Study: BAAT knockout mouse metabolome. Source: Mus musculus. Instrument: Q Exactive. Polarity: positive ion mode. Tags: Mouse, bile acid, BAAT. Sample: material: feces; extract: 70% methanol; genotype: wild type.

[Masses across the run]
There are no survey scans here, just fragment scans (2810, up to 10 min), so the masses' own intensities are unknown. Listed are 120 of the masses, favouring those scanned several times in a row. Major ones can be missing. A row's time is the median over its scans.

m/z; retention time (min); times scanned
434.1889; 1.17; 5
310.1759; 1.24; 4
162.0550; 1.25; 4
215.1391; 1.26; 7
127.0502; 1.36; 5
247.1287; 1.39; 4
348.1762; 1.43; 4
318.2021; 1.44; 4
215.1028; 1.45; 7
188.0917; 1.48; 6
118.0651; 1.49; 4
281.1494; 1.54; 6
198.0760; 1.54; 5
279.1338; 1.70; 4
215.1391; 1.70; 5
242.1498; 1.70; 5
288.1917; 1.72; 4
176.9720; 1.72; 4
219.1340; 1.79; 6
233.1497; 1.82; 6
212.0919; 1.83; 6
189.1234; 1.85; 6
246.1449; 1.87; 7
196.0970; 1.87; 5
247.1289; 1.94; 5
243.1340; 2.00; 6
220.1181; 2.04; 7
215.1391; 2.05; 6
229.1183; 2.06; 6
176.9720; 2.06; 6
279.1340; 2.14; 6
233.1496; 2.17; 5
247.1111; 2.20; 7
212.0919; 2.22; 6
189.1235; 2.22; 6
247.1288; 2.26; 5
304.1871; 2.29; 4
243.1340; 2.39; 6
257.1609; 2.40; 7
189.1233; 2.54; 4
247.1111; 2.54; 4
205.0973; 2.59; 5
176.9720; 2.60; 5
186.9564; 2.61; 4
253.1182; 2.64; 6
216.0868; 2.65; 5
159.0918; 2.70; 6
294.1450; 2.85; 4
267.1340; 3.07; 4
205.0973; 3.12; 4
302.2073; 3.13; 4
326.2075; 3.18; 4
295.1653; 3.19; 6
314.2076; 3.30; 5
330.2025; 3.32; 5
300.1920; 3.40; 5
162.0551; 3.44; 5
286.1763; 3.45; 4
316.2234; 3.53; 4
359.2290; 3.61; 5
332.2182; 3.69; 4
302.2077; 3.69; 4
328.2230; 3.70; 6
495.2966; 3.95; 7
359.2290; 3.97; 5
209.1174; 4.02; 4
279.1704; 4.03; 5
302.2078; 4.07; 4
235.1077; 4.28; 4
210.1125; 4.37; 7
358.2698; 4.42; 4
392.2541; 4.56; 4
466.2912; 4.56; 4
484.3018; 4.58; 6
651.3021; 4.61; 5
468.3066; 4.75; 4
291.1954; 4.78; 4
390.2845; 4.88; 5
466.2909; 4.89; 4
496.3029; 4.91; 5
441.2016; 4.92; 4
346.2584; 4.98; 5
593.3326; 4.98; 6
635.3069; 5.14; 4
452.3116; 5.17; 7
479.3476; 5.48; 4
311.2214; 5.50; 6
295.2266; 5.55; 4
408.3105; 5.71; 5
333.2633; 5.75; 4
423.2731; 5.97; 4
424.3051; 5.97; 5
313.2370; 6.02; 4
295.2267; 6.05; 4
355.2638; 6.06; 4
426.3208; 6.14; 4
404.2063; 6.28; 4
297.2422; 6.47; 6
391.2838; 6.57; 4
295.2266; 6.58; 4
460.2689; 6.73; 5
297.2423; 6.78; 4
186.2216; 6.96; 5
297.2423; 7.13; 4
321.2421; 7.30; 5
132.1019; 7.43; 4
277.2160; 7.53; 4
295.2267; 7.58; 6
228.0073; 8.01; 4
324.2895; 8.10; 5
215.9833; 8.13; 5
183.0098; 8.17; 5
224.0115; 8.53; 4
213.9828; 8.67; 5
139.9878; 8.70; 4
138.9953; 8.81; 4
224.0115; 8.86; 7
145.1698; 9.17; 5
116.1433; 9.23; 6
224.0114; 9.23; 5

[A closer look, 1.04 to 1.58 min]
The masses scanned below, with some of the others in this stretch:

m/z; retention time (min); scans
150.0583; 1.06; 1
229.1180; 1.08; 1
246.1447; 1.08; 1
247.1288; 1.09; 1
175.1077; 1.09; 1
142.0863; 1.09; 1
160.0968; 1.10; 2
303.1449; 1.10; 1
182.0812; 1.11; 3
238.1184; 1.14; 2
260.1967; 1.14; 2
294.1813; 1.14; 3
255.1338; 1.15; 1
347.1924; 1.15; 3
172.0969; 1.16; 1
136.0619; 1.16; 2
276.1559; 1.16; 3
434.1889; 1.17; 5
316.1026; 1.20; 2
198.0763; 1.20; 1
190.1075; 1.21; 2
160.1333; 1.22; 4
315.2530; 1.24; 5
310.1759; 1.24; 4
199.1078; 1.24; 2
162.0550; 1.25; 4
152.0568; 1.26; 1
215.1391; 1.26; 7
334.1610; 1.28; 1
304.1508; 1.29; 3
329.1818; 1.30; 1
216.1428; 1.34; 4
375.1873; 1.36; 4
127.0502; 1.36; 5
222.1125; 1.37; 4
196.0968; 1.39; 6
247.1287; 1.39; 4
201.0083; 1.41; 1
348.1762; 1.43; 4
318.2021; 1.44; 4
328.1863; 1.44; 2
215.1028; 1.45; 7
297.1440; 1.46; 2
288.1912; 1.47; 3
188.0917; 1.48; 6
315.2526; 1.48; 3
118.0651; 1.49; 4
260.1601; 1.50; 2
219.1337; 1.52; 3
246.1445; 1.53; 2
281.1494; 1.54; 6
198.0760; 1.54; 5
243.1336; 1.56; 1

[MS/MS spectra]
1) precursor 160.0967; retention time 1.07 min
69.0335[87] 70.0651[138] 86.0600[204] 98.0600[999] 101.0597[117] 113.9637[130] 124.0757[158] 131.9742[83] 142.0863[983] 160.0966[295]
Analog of N-methyldeoxynojirimycin (CN1CC(O)C(O)C(O)C1CO); mass difference -18.0106, -H2O. That gives C7H14NO3+. The formula is firmer than the structure.
Assigned peaks:
  69.0335 C4H5O+
  70.0651 C4H8N+
  86.0600 C4H8NO+
  98.0600 C5H8NO+
  124.0757 C7H10NO+
  142.0863 C7H12NO2+
  160.0966 C7H14NO3+ (precursor)

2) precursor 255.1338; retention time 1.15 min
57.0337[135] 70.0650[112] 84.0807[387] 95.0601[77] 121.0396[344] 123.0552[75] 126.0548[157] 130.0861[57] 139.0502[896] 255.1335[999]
C12H19N2O4+; most likely C12H18N2O4 as [M+H]+. No structure assigned.
Assigned peaks:
  57.0337 C3H5O+
  70.0650 C4H8N+
  84.0807 C5H10N+
  95.0601 C5H7N2+
  121.0396 C6H5N2O+
  123.0552 C6H7N2O+
  126.0548 C6H8NO2+
  130.0861 C6H12NO2+
  139.0502 C6H7N2O2+
  255.1335 C12H19N2O4+ (precursor)

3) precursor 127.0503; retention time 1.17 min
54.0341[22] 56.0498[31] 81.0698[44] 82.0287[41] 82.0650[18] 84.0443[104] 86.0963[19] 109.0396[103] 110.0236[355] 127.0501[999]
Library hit: Thymine; C5H6N2O2; [M+H]+; Oc1nc(O)ncc1C. Belongs to Organoheterocyclic compounds / Diazines.
Assigned peaks:
  54.0341 C3H4N+
  56.0498 C3H6N+
  82.0287 C4H4NO+
  84.0443 C4H6NO+
  109.0396 C5H5N2O+
  110.0236 C5H4NO2+
  127.0501 C5H7N2O2+ (precursor)

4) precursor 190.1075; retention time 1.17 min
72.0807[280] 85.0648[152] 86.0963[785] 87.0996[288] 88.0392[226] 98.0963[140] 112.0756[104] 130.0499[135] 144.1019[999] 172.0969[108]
Composition C8H16NO4+; not identified further. Class: Carboxylic acids and derivatives.
Assigned peaks:
  72.0807 C4H10N+
  85.0648 C5H9O+
  86.0963 C5H12N+
  88.0392 C3H6NO2+
  98.0963 C6H12N+
  112.0756 C6H10NO+
  130.0499 C5H8NO3+
  144.1019 C7H14NO2+
  172.0969 C8H14NO3+

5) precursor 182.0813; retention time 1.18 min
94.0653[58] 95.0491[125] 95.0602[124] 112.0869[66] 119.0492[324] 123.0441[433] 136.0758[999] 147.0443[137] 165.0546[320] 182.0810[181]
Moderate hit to Tyrosine, NC(Cc1ccc(O)cc1)C(=O)O; C9H11NO3 as [M+H]+. The formula is firmer than the structure. Belongs to Organic acids and derivatives > Carboxylic acids and derivatives.
Assigned peaks:
  95.0491 C6H7O+
  119.0492 C8H7O+
  123.0441 C7H7O2+
  136.0758 C8H10NO+
  147.0443 C9H7O2+
  165.0546 C9H9O3+
  182.0810 C9H12NO3+ (precursor)

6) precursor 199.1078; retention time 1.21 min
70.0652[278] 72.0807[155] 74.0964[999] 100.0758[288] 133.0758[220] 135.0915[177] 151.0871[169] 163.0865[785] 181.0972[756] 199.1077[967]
C9H15N2O3+; most likely C9H14N2O3 as [M+H]+. No structure assigned.
Chance of each structure for C9H14N2O3 [M+H]+:
  2-Methyl-3-(2',3',4'-trihydroxybutyl)pyrazine, Cc1nccnc1CC(O)C(O)CO 0.19
  OCCc1cnc(CCO)c(CO)n1 (in silico) 0.04
  4-(6-methylpyrazin-2-yl)butane-1,2,3-triol, Cc1cncc(CC(O)C(O)CO)n1 0.03
  something else 0.74
Assigned peaks:
  70.0652 C4H8N+
  72.0807 C4H10N+
  74.0964 C4H12N+
  100.0758 C5H10NO+
  133.0758 C8H9N2+
  135.0915 C8H11N2+
  151.0871 C8H11N2O+
  163.0865 C9H11N2O+
  181.0972 C9H13N2O2+
  199.1077 C9H15N2O3+ (precursor)

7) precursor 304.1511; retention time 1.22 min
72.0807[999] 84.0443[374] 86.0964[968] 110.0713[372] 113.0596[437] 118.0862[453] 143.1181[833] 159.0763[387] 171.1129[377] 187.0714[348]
C12H22N3O6+; most likely C12H21N3O6 as [M+H]+. No structure assigned.
Chance of each structure for C12H21N3O6 [M+H]+:
  Gly-Ile-Asp, CCC(C)C(NC(=O)CN)C(=O)NC(CC(=O)O)C(=O)O 0.09
  Gly-Leu-Asp, CC(C)CC(NC(=O)CN)C(=O)NC(CC(=O)O)C(=O)O 0.04
  something else 0.87
Assigned peaks:
  72.0807 C4H10N+
  84.0443 C4H6NO+
  86.0964 C5H12N+
  110.0713 C5H8N3+
  113.0596 C6H9O2+
  118.0862 C5H12NO2+
  143.1181 C7H15N2O+
  159.0763 C6H11N2O3+
  171.1129 C8H15N2O2+
  187.0714 C7H11N2O4+

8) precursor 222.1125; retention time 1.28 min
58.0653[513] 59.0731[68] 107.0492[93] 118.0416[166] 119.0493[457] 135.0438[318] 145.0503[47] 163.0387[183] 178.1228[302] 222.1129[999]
Composition C12H16NO3+; not identified further.
Assigned peaks:
  58.0653 C3H8N+
  107.0492 C7H7O+
  118.0416 C8H6O+•
  119.0493 C8H7O+
  135.0438 C8H7O2+
  163.0387 C9H7O3+
  178.1228 C11H16NO+
  222.1129 C12H16NO3+ (precursor)

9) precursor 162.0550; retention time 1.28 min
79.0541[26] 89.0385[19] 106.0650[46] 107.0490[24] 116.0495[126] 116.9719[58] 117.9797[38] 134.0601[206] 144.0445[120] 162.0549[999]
C9H8NO2+; most likely C9H7NO2 as [M+H]+. No structure assigned. Class: Quinolines and derivatives.
Chance of each structure for C9H7NO2 [M+H]+:
  Quinoline-4,8-diol, Oc1ccnc2c(O)cccc12 0.06
  quinoline-2,6-diol, Oc1ccc2nc(O)ccc2c1 0.05
  1,5-isoquinolinediol, O=c1[nH]ccc2c(O)cccc12 0.04
  4,6-Dihydroxyquinoline, O=c1cc[nH]c2ccc(O)cc12 0.04
  something else 0.81
Assigned peaks:
  79.0541 C6H7+
  89.0385 C7H5+
  106.0650 C7H8N+
  107.0490 C7H7O+
  116.0495 C8H6N+
  134.0601 C8H8NO+
  144.0445 C9H6NO+
  162.0549 C9H8NO2+ (precursor)

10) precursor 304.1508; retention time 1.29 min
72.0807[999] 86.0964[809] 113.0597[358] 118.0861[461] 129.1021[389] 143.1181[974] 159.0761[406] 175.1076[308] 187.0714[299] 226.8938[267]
C12H22N3O6+; most likely C12H21N3O6 as [M+H]+. No structure assigned.
Chance of each structure for C12H21N3O6 [M+H]+:
  Gly-Ile-Asp, CCC(C)C(NC(=O)CN)C(=O)NC(CC(=O)O)C(=O)O 0.09
  Gly-Leu-Asp, CC(C)CC(NC(=O)CN)C(=O)NC(CC(=O)O)C(=O)O 0.04
  something else 0.87
Assigned peaks:
  72.0807 C4H10N+
  86.0964 C5H12N+
  113.0597 C6H9O2+
  118.0861 C5H12NO2+
  129.1021 C6H13N2O+
  143.1181 C7H15N2O+
  159.0761 C6H11N2O3+
  175.1076 C7H15N2O3+
  187.0714 C7H11N2O4+

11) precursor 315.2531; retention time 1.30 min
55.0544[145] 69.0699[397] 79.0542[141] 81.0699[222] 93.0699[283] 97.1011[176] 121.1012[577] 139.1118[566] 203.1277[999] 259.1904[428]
Dibutyl sebacate, C18H34O4, [M+H]+, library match (level 2). SMILES CCCCOC(=O)CCCCCCCCC(=O)OCCCC. Belongs to Fatty Acyls.
Assigned peaks:
  55.0544 C4H7+
  69.0699 C5H9+
  79.0542 C6H7+
  81.0699 C6H9+
  93.0699 C7H9+
  97.1011 C7H13+
  121.1012 C9H13+
  139.1118 C9H15O+
  203.1277 C10H19O4+
  259.1904 C14H27O4+ (piece *OC(=O)CCCCCCCCC(=O)OCCCC)

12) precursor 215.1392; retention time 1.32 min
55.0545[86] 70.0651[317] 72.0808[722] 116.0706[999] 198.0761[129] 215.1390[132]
Level 2: Valylproline | C10H18N2O3 | [M+H]+ | CC(C)C(N)C(=O)N1CCCC1C(=O)O. Belongs to Organic acids and derivatives > Carboxylic acids and derivatives.
Assigned peaks:
  55.0545 C4H7+
  70.0651 C4H8N+ pyrrolinium (proline/pyrrolidine immonium)
  72.0808 C4H10N+ valine immonium
  116.0706 C5H10NO2+ (piece *N1CCCC1C(=O)O)
  215.1390 C10H19N2O3+ (precursor)

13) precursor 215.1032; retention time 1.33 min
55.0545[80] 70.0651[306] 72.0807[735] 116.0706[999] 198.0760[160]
C9H15N2O4+; most likely C9H14N2O4 as [M+H]+. No structure assigned. Class: Carboxylic acids and derivatives.
Chance of each structure for C9H14N2O4 [M+H]+:
  NC(=O)CCC(=O)N1CCCC1C(=O)O (in silico) 0.18
  something else 0.82
Assigned peaks:
  55.0545 C4H7+
  70.0651 C4H8N+
  72.0807 C4H10N+
  116.0706 C5H10NO2+
  198.0760 C9H12NO4+

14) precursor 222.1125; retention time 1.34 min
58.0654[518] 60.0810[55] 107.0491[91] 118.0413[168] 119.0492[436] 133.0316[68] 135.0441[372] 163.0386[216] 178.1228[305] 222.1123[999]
Composition C12H16NO3+; not identified further.
Assigned peaks:
  58.0654 C3H8N+
  60.0810 C3H10N+
  107.0491 C7H7O+
  118.0413 C8H6O+•
  119.0492 C8H7O+
  135.0441 C8H7O2+
  163.0386 C9H7O3+
  178.1228 C11H16NO+
  222.1123 C12H16NO3+ (precursor)

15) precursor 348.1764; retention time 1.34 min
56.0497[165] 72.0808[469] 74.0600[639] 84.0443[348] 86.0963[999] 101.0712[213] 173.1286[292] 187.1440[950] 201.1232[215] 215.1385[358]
C14H26N3O7+; most likely C14H25N3O7 as [M+H]+. No structure assigned. Class: Polypeptides.
Assigned peaks:
  56.0497 C3H6N+
  72.0808 C4H10N+
  74.0600 C3H8NO+
  84.0443 C4H6NO+
  86.0963 C5H12N+
  101.0712 C4H9N2O+
  173.1286 C8H17N2O2+
  187.1440 C9H19N2O2+
  201.1232 C9H17N2O3+
  215.1385 C10H19N2O3+

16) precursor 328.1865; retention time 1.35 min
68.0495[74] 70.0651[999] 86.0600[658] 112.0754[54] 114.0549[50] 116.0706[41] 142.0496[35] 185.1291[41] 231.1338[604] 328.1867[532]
C15H26N3O5+; most likely C15H25N3O5 as [M+H]+. No structure assigned. Class: Carboxylic acids and derivatives.
Chance of each structure for C15H25N3O5 [M+H]+:
  CC(C)C(NC(=O)C1CC(O)CN1C(=O)C1CCCN1)C(=O)O (in silico) 0.20
  something else 0.80
Assigned peaks:
  68.0495 C4H6N+
  70.0651 C4H8N+
  86.0600 C4H8NO+
  112.0754 C6H10NO+
  114.0549 C5H8NO2+
  116.0706 C5H10NO2+
  185.1291 C9H17N2O2+
  231.1338 C10H19N2O4+
  328.1867 C15H26N3O5+ (precursor)

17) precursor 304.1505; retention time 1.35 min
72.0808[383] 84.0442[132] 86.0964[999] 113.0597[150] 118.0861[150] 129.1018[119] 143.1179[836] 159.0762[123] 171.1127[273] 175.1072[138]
C12H22N3O6+; most likely C12H21N3O6 as [M+H]+. No structure assigned.
Chance of each structure for C12H21N3O6 [M+H]+:
  Gly-Ile-Asp, CCC(C)C(NC(=O)CN)C(=O)NC(CC(=O)O)C(=O)O 0.25
  Gly-Leu-Asp, CC(C)CC(NC(=O)CN)C(=O)NC(CC(=O)O)C(=O)O 0.08
  something else 0.67
Assigned peaks:
  72.0808 C4H10N+
  84.0442 C4H6NO+
  86.0964 C5H12N+
  113.0597 C6H9O2+
  118.0861 C5H12NO2+
  129.1018 C6H13N2O+
  143.1179 C7H15N2O+
  159.0762 C6H11N2O3+
  171.1127 C8H15N2O2+
  175.1072 C7H15N2O3+

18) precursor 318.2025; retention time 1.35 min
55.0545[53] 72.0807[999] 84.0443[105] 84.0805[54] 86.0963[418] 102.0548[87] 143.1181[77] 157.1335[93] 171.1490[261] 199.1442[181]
C14H28N3O5+; most likely C14H27N3O5 as [M+H]+. No structure assigned.
Assigned peaks:
  55.0545 C4H7+
  72.0807 C4H10N+
  84.0443 C4H6NO+
  84.0805 C5H10N+
  86.0963 C5H12N+
  102.0548 C4H8NO2+
  143.1181 C7H15N2O+
  157.1335 C8H17N2O+
  171.1490 C9H19N2O+
  199.1442 C10H19N2O2+

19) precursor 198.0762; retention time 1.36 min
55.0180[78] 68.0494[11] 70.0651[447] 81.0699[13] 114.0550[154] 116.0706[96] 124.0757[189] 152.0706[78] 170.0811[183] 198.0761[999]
Composition C9H12NO4+; not identified further. Class: Carboxylic acids and derivatives.
Assigned peaks:
  55.0180 C3H3O+
  70.0651 C4H8N+
  114.0550 C5H8NO2+
  116.0706 C5H10NO2+
  124.0757 C7H10NO+
  152.0706 C8H10NO2+
  170.0811 C8H12NO3+
  198.0761 C9H12NO4+ (precursor)

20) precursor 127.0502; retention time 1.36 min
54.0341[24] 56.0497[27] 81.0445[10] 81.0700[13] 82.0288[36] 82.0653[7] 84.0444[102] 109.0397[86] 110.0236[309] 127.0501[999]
[M+H]+ of Thymine (C5H6N2O2); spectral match. Cc1cnc(O)nc1O. Belongs to Diazines.
Assigned peaks:
  54.0341 C3H4N+
  56.0497 C3H6N+
  81.0445 C4H5N2+
  82.0288 C4H4NO+
  84.0444 C4H6NO+
  109.0397 C5H5N2O+
  110.0236 C5H4NO2+
  127.0501 C5H7N2O2+ (precursor)

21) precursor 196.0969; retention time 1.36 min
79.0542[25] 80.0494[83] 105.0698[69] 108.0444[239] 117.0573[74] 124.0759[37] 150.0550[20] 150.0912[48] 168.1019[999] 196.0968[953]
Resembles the [M+H]+ spectrum of fusaric acid (CCCCc1ccc(C(=O)O)nc1, m/z 180.1019); the precursor differs by +O. Formula C10H13NO3, [M+H]+. The formula is firmer than the structure.
Assigned peaks:
  79.0542 C6H7+
  80.0494 C5H6N+
  105.0698 C8H9+
  108.0444 C6H6NO+
  124.0759 C7H10NO+
  150.0912 C9H12NO+
  168.1019 C9H14NO2+
  196.0968 C10H14NO3+ (precursor)

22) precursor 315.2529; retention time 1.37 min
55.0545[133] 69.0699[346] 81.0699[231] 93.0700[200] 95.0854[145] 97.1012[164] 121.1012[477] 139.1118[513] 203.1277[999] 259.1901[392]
Dibutyl sebacate, C18H34O4, [M+H]+, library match (level 2). SMILES CCCCOC(=O)CCCCCCCCC(=O)OCCCC. Belongs to Fatty Acyls.
Assigned peaks:
  55.0545 C4H7+
  69.0699 C5H9+
  81.0699 C6H9+
  93.0700 C7H9+
  95.0854 C7H11+
  97.1012 C7H13+
  121.1012 C9H13+
  139.1118 C9H15O+
  203.1277 C10H19O4+
  259.1901 C14H27O4+ (piece *OC(=O)CCCCCCCCC(=O)OCCCC)

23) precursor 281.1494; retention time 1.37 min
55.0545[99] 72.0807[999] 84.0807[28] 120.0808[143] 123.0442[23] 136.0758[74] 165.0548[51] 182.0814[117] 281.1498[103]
Neutral formula C14H20N2O4 ([M+H]+); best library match Val-Tyr, SMILES CC(C)C(N)C(=O)NC(Cc1ccc(O)cc1)C(=O)O. Class: Organic acids and derivatives > Carboxylic acids and derivatives.
Assigned peaks:
  55.0545 C4H7+
  72.0807 C4H10N+ valine immonium
  123.0442 C7H7O2+
  136.0758 C8H10NO+ tyrosine immonium
  165.0548 C9H9O3+ (piece *C(Cc1ccc(O)cc1)C(=O)O)
  182.0814 C9H12NO3+ (piece *NC(Cc1ccc(O)cc1)C(=O)O)
  281.1498 C14H21N2O4+ (precursor)

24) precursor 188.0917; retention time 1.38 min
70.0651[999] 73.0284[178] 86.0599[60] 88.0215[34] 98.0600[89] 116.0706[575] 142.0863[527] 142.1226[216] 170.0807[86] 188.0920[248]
C8H14NO4+; most likely C8H13NO4 as [M+H]+. No structure assigned. Class: Carboxylic acids and derivatives.
Chance of each structure for C8H13NO4 [M+H]+:
  3-hydroxypropionyl proline, O=C(O)C1CCCN1C(=O)CCO (in silico) 0.12
  something else 0.88
Assigned peaks:
  70.0651 C4H8N+
  73.0284 C3H5O2+
  86.0599 C4H8NO+
  98.0600 C5H8NO+
  116.0706 C5H10NO2+
  142.0863 C7H12NO2+
  170.0807 C8H12NO3+
  188.0920 C8H14NO4+ (precursor)

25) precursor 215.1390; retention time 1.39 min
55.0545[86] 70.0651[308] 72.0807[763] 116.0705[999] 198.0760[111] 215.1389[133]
C10H18N2O3, seen as [M+H]+. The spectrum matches Valylproline, CC(C)C(N)C(=O)N1CCCC1C(=O)O (MSI level 2). Belongs to Carboxylic acids and derivatives.
Assigned peaks:
  55.0545 C4H7+
  70.0651 C4H8N+ pyrrolinium (proline/pyrrolidine immonium)
  72.0807 C4H10N+ valine immonium
  116.0705 C5H10NO2+ (piece *N1CCCC1C(=O)O)
  215.1389 C10H19N2O3+ (precursor)

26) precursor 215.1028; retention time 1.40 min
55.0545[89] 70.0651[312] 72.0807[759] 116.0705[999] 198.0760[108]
C9H15N2O4+; most likely C9H14N2O4 as [M+H]+. No structure assigned. Class: Carboxylic acids and derivatives.
Chance of each structure for C9H14N2O4 [M+H]+:
  NC(=O)CCC(=O)N1CCCC1C(=O)O (in silico) 0.18
  something else 0.82
Assigned peaks:
  55.0545 C4H7+
  70.0651 C4H8N+
  72.0807 C4H10N+
  116.0705 C5H10NO2+
  198.0760 C9H12NO4+

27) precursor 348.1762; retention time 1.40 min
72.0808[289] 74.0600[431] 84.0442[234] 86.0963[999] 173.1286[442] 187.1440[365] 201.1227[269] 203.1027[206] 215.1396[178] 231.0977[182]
C14H26N3O7+; most likely C14H25N3O7 as [M+H]+. No structure assigned. Class: Polypeptides.
Assigned peaks:
  72.0808 C4H10N+
  74.0600 C3H8NO+
  84.0442 C4H6NO+
  86.0963 C5H12N+
  173.1286 C8H17N2O2+
  187.1440 C9H19N2O2+
  201.1227 C9H17N2O3+
  203.1027 C8H15N2O4+
  215.1396 C10H19N2O3+
  231.0977 C9H15N2O5+

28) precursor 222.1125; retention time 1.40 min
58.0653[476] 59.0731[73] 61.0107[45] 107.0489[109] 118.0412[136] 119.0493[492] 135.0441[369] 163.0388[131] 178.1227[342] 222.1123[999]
Composition C12H16NO3+; not identified further.
Assigned peaks:
  58.0653 C3H8N+
  107.0489 C7H7O+
  118.0412 C8H6O+•
  119.0493 C8H7O+
  135.0441 C8H7O2+
  163.0388 C9H7O3+
  178.1227 C11H16NO+
  222.1123 C12H16NO3+ (precursor)

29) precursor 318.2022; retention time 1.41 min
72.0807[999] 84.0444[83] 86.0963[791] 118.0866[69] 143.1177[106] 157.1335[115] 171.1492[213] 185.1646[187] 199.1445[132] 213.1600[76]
C14H28N3O5+; most likely C14H27N3O5 as [M+H]+. No structure assigned. Class: Polypeptides.
Chance of each structure for C14H27N3O5 [M+H]+:
  Val-Ile-Ser, CCC(C)C(NC(=O)C(N)C(C)C)C(=O)NC(CO)C(=O)O 0.13
  Val-Leu-Ser, CC(C)CC(NC(=O)C(N)C(C)C)C(=O)NC(CO)C(=O)O 0.06
  Ile-Val-Ser, CCC(C)C(N)C(=O)NC(C(=O)NC(CO)C(=O)O)C(C)C 0.06
  Leu-Val-Ser, CC(C)CC(N)C(=O)NC(C(=O)NC(CO)C(=O)O)C(C)C 0.03
  something else 0.72
Assigned peaks:
  72.0807 C4H10N+
  84.0444 C4H6NO+
  86.0963 C5H12N+
  118.0866 C5H12NO2+
  143.1177 C7H15N2O+
  157.1335 C8H17N2O+
  171.1492 C9H19N2O+
  185.1646 C10H21N2O+
  199.1445 C10H19N2O2+
  213.1600 C11H21N2O2+

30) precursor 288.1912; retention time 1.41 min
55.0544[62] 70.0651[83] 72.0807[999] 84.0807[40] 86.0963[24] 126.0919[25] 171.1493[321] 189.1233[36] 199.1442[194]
C13H26N3O4+; most likely C13H25N3O4 as [M+H]+. No structure assigned. Class: Polypeptides.
Chance of each structure for C13H25N3O4 [M+H]+:
  Val-Val-Ala, CC(NC(=O)C(NC(=O)C(N)C(C)C)C(C)C)C(=O)O 0.27
  Val-Ala-Val, CC(NC(=O)C(N)C(C)C)C(=O)NC(C(=O)O)C(C)C 0.07
  something else 0.66
Assigned peaks:
  55.0544 C4H7+
  70.0651 C4H8N+
  72.0807 C4H10N+
  171.1493 C9H19N2O+
  199.1442 C10H19N2O2+

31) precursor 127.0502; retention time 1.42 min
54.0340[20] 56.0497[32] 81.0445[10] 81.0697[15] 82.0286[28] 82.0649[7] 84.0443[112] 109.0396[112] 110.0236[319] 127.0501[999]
Neutral formula C5H6N2O2 ([M+H]+); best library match Thymine, SMILES c1(O)nc(O)ncc1C. Compound class: Diazines.
Assigned peaks:
  54.0340 C3H4N+
  56.0497 C3H6N+
  81.0445 C4H5N2+
  82.0286 C4H4NO+
  84.0443 C4H6NO+
  109.0396 C5H5N2O+
  110.0236 C5H4NO2+
  127.0501 C5H7N2O2+ (precursor)

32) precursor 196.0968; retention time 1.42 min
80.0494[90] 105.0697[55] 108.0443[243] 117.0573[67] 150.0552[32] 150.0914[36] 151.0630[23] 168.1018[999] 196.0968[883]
Level 3: related to the [M+H]+ ion of fusaric acid, CCCCc1ccc(C(=O)O)nc1, with +O (+15.9949 Da). Likely C10H13NO3, observed as [M+H]+. The link is tentative.
Assigned peaks:
  80.0494 C5H6N+
  105.0697 C8H9+
  108.0443 C6H6NO+
  150.0914 C9H12NO+
  168.1018 C9H14NO2+
  196.0968 C10H14NO3+ (precursor)

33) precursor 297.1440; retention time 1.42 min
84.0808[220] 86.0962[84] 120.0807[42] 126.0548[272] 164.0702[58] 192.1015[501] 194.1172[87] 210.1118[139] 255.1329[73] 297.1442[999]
C14H21N2O5+; most likely C14H20N2O5 as [M+H]+. No structure assigned. Class: Carboxylic acids and derivatives.
Chance of each structure for C14H20N2O5 [M+H]+:
  CC(=O)NC(CCCCn1cc(O)c(=O)cc1C)C(=O)O (in silico) 0.07
  CC(=O)NC(CCCCn1ccc(=O)c(O)c1C)C(=O)O (in silico) 0.05
  CC(=O)NC(CCCCNCC(=O)c1ccco1)C(=O)O (in silico) 0.04
  something else 0.84
Assigned peaks:
  84.0808 C5H10N+
  86.0962 C5H12N+
  120.0807 C8H10N+
  126.0548 C6H8NO2+
  164.0702 C9H10NO2+
  192.1015 C11H14NO2+
  194.1172 C11H16NO2+
  210.1118 C11H16NO3+
  255.1329 C12H19N2O4+
  297.1442 C14H21N2O5+ (precursor)

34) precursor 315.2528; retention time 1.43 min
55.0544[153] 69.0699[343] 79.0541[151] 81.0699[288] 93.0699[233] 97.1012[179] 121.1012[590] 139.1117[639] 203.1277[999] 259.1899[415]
Putatively Dibutyl sebacate (C18H34O4, [M+H]+): CCCCOC(=O)CCCCCCCCC(=O)OCCCC. Belongs to Lipids and lipid-like molecules / Fatty Acyls.
Assigned peaks:
  55.0544 C4H7+
  69.0699 C5H9+
  79.0541 C6H7+
  81.0699 C6H9+
  93.0699 C7H9+
  97.1012 C7H13+
  121.1012 C9H13+
  139.1117 C9H15O+
  203.1277 C10H19O4+
  259.1899 C14H27O4+ (piece *OC(=O)CCCCCCCCC(=O)OCCCC)

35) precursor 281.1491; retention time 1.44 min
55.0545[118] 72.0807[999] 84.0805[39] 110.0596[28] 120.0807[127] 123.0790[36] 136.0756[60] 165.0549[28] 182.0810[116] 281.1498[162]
[M+H]+, C14H20N2O4, CC(C)C(N)C(=O)NC(Cc1ccc(O)cc1)C(=O)O, Val-Tyr [level 2]. Compound class: Carboxylic acids and derivatives.
Assigned peaks:
  55.0545 C4H7+
  72.0807 C4H10N+ valine immonium
  136.0756 C8H10NO+ tyrosine immonium
  165.0549 C9H9O3+ (piece *C(Cc1ccc(O)cc1)C(=O)O)
  182.0810 C9H12NO3+ (piece *NC(Cc1ccc(O)cc1)C(=O)O)
  281.1498 C14H21N2O4+ (precursor)

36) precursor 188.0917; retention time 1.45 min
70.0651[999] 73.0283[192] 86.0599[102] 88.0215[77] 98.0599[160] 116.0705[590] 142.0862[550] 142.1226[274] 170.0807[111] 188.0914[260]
C8H14NO4+; most likely C8H13NO4 as [M+H]+. No structure assigned. Class: Carboxylic acids and derivatives.
Chance of each structure for C8H13NO4 [M+H]+:
  3-hydroxypropionyl proline, O=C(O)C1CCCN1C(=O)CCO (in silico) 0.12
  something else 0.88
Assigned peaks:
  70.0651 C4H8N+
  73.0283 C3H5O2+
  86.0599 C4H8NO+
  98.0599 C5H8NO+
  116.0705 C5H10NO2+
  142.0862 C7H12NO2+
  170.0807 C8H12NO3+
  188.0914 C8H14NO4+ (precursor)

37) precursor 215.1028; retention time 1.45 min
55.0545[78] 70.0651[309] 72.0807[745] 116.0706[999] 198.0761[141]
C9H15N2O4+; most likely C9H14N2O4 as [M+H]+. No structure assigned. Class: Carboxylic acids and derivatives.
Chance of each structure for C9H14N2O4 [M+H]+:
  NC(=O)CCC(=O)N1CCCC1C(=O)O (in silico) 0.18
  something else 0.82
Assigned peaks:
  55.0545 C4H7+
  70.0651 C4H8N+
  72.0807 C4H10N+
  116.0706 C5H10NO2+
  198.0761 C9H12NO4+

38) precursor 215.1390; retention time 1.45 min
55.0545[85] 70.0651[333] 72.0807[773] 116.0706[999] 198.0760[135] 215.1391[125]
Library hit: Valylproline; C10H18N2O3; [M+H]+; CC(C)C(N)C(=O)N1CCCC1C(=O)O. (Carboxylic acids and derivatives).
Assigned peaks:
  55.0545 C4H7+
  70.0651 C4H8N+ pyrrolinium (proline/pyrrolidine immonium)
  72.0807 C4H10N+ valine immonium
  116.0706 C5H10NO2+ (piece *N1CCCC1C(=O)O)
  215.1391 C10H19N2O3+ (precursor)

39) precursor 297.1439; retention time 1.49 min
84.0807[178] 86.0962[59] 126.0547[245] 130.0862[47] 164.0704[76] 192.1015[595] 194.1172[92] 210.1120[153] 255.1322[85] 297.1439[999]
C14H21N2O5+; most likely C14H20N2O5 as [M+H]+. No structure assigned. Class: Carboxylic acids and derivatives.
Chance of each structure for C14H20N2O5 [M+H]+:
  CC(=O)NC(CCCCn1cc(O)c(=O)cc1C)C(=O)O (in silico) 0.07
  CC(=O)NC(CCCCn1ccc(=O)c(O)c1C)C(=O)O (in silico) 0.05
  CC(=O)NC(CCCCNCC(=O)c1ccco1)C(=O)O (in silico) 0.04
  something else 0.84
Assigned peaks:
  84.0807 C5H10N+
  86.0962 C5H12N+
  126.0547 C6H8NO2+
  130.0862 C6H12NO2+
  164.0704 C9H10NO2+
  192.1015 C11H14NO2+
  194.1172 C11H16NO2+
  210.1120 C11H16NO3+
  297.1439 C14H21N2O5+ (precursor)

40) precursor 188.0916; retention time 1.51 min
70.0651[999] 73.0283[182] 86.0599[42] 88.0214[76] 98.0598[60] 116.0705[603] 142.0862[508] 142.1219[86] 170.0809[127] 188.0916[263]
C8H14NO4+; most likely C8H13NO4 as [M+H]+. No structure assigned. Class: Carboxylic acids and derivatives.
Chance of each structure for C8H13NO4 [M+H]+:
  3-hydroxypropionyl proline, O=C(O)C1CCCN1C(=O)CCO (in silico) 0.12
  something else 0.88
Assigned peaks:
  70.0651 C4H8N+
  73.0283 C3H5O2+
  86.0599 C4H8NO+
  98.0598 C5H8NO+
  116.0705 C5H10NO2+
  142.0862 C7H12NO2+
  170.0809 C8H12NO3+
  188.0916 C8H14NO4+ (precursor)

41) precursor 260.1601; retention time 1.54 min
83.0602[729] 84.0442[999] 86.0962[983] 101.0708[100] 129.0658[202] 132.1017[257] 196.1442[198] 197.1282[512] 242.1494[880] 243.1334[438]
C11H22N3O4+; most likely C11H21N3O4 as [M+H]+. No structure assigned. Class: Carboxylic acids and derivatives.
Chance of each structure for C11H21N3O4 [M+H]+:
  Gln-Ile, CCC(C)C(NC(=O)C(N)CCC(N)=O)C(=O)O 0.10
  Gln-Leu, CC(C)CC(NC(=O)C(N)CCC(N)=O)C(=O)O 0.06
  something else 0.84
Assigned peaks:
  83.0602 C4H7N2+
  84.0442 C4H6NO+
  86.0962 C5H12N+
  101.0708 C4H9N2O+
  129.0658 C5H9N2O2+
  132.1017 C6H14NO2+
  196.1442 C10H18N3O+
  197.1282 C10H17N2O2+
  242.1494 C11H20N3O3+
  243.1334 C11H19N2O4+

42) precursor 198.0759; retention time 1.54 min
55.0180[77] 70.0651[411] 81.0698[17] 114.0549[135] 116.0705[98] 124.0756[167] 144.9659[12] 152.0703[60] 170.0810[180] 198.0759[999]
Composition C9H12NO4+; not identified further. Class: Carboxylic acids and derivatives.
Assigned peaks:
  55.0180 C3H3O+
  70.0651 C4H8N+
  81.0698 C6H9+
  114.0549 C5H8NO2+
  116.0705 C5H10NO2+
  124.0756 C7H10NO+
  152.0703 C8H10NO2+
  170.0810 C8H12NO3+
  198.0759 C9H12NO4+ (precursor)

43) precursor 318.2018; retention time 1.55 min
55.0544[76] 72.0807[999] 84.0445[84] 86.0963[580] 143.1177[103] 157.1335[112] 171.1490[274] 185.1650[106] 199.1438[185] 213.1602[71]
C14H28N3O5+; most likely C14H27N3O5 as [M+H]+. No structure assigned. Class: Polypeptides.
Assigned peaks:
  55.0544 C4H7+
  72.0807 C4H10N+
  84.0445 C4H6NO+
  86.0963 C5H12N+
  143.1177 C7H15N2O+
  157.1335 C8H17N2O+
  171.1490 C9H19N2O+
  185.1650 C10H21N2O+
  199.1438 C10H19N2O2+
  213.1602 C11H21N2O2+

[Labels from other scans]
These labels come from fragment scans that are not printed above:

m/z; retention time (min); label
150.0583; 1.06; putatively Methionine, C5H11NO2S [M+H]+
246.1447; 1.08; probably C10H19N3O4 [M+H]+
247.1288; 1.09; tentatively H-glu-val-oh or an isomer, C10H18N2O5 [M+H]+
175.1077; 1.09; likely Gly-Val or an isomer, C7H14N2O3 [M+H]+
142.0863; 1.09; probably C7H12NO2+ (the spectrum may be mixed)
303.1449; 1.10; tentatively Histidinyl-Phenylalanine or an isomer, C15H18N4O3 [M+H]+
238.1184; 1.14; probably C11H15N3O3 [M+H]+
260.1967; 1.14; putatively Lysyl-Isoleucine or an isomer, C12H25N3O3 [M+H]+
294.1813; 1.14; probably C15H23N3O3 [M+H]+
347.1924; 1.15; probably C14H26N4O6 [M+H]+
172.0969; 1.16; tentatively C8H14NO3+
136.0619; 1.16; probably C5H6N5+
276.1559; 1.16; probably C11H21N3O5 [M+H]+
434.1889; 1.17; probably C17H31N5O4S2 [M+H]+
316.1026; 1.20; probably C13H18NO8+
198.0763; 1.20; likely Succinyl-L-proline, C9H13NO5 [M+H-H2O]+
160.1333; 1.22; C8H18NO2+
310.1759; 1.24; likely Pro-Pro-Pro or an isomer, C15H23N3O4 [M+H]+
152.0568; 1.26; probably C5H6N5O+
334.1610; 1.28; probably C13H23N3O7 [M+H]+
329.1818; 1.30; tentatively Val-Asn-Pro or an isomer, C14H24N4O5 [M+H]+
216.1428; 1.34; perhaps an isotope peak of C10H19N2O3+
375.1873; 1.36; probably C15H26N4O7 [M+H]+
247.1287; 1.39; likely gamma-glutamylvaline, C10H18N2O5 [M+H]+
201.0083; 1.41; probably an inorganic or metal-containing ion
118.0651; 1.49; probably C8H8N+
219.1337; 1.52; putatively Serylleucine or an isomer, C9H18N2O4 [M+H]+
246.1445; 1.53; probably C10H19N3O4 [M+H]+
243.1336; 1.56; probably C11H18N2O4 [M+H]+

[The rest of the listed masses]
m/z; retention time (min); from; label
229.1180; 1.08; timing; probably [M+H-H2O]+ of the molecule that gives 247.1288 (tentatively H-glu-val-oh or an isomer)
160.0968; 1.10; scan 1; C7H14NO3+
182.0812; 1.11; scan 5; tentatively Tyrosine or an isomer, C9H11NO3 [M+H]+
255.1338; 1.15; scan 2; probably C12H18N2O4 [M+H]+
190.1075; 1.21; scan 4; C8H16NO4+
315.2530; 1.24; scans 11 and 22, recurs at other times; putatively Dibutyl sebacate, C18H34O4 [M+H]+, usually a lab contaminant (perhaps background, or a peak's tail)
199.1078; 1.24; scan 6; probably C9H14N2O3 [M+H]+
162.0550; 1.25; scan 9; probably C9H7NO2 [M+H]+
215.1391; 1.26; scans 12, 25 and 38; putatively Valylproline, C10H18N2O3 [M+H]+
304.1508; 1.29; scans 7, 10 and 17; probably C12H21N3O6 [M+H]+
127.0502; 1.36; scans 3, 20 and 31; putatively Thymine, C5H6N2O2 [M+H]+
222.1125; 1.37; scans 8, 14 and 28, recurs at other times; C12H16NO3+ (perhaps background, or a peak's tail)
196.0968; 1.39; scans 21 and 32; probably C10H13NO3 [M+H]+
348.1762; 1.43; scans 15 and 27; probably C14H25N3O7 [M+H]+
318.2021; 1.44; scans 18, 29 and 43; probably C14H27N3O5 [M+H]+
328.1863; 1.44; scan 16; probably C15H25N3O5 [M+H]+
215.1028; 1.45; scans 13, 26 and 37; probably C9H14N2O4 [M+H]+
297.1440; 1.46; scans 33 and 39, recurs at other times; probably C14H20N2O5 [M+H]+ (perhaps background, or a peak's tail)
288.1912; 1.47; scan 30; probably C13H25N3O4 [M+H]+
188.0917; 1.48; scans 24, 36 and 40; probably C8H13NO4 [M+H]+
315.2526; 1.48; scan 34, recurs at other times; putatively Dibutyl sebacate, C18H34O4 [M+H]+, usually a lab contaminant (perhaps background, or a peak's tail)
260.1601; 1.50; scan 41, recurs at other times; probably C11H21N3O4 [M+H]+ (perhaps background, or a peak's tail)
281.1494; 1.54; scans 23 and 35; putatively Val-Tyr, C14H20N2O4 [M+H]+
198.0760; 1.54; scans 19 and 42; C9H12NO4+

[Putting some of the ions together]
- At 1.09 min, 2 masses probably come from one molecule, tentatively H-glu-val-oh or an isomer (C10H18N2O5): 247.1288 [M+H]+ and 229.1180 [M+H-H2O]+.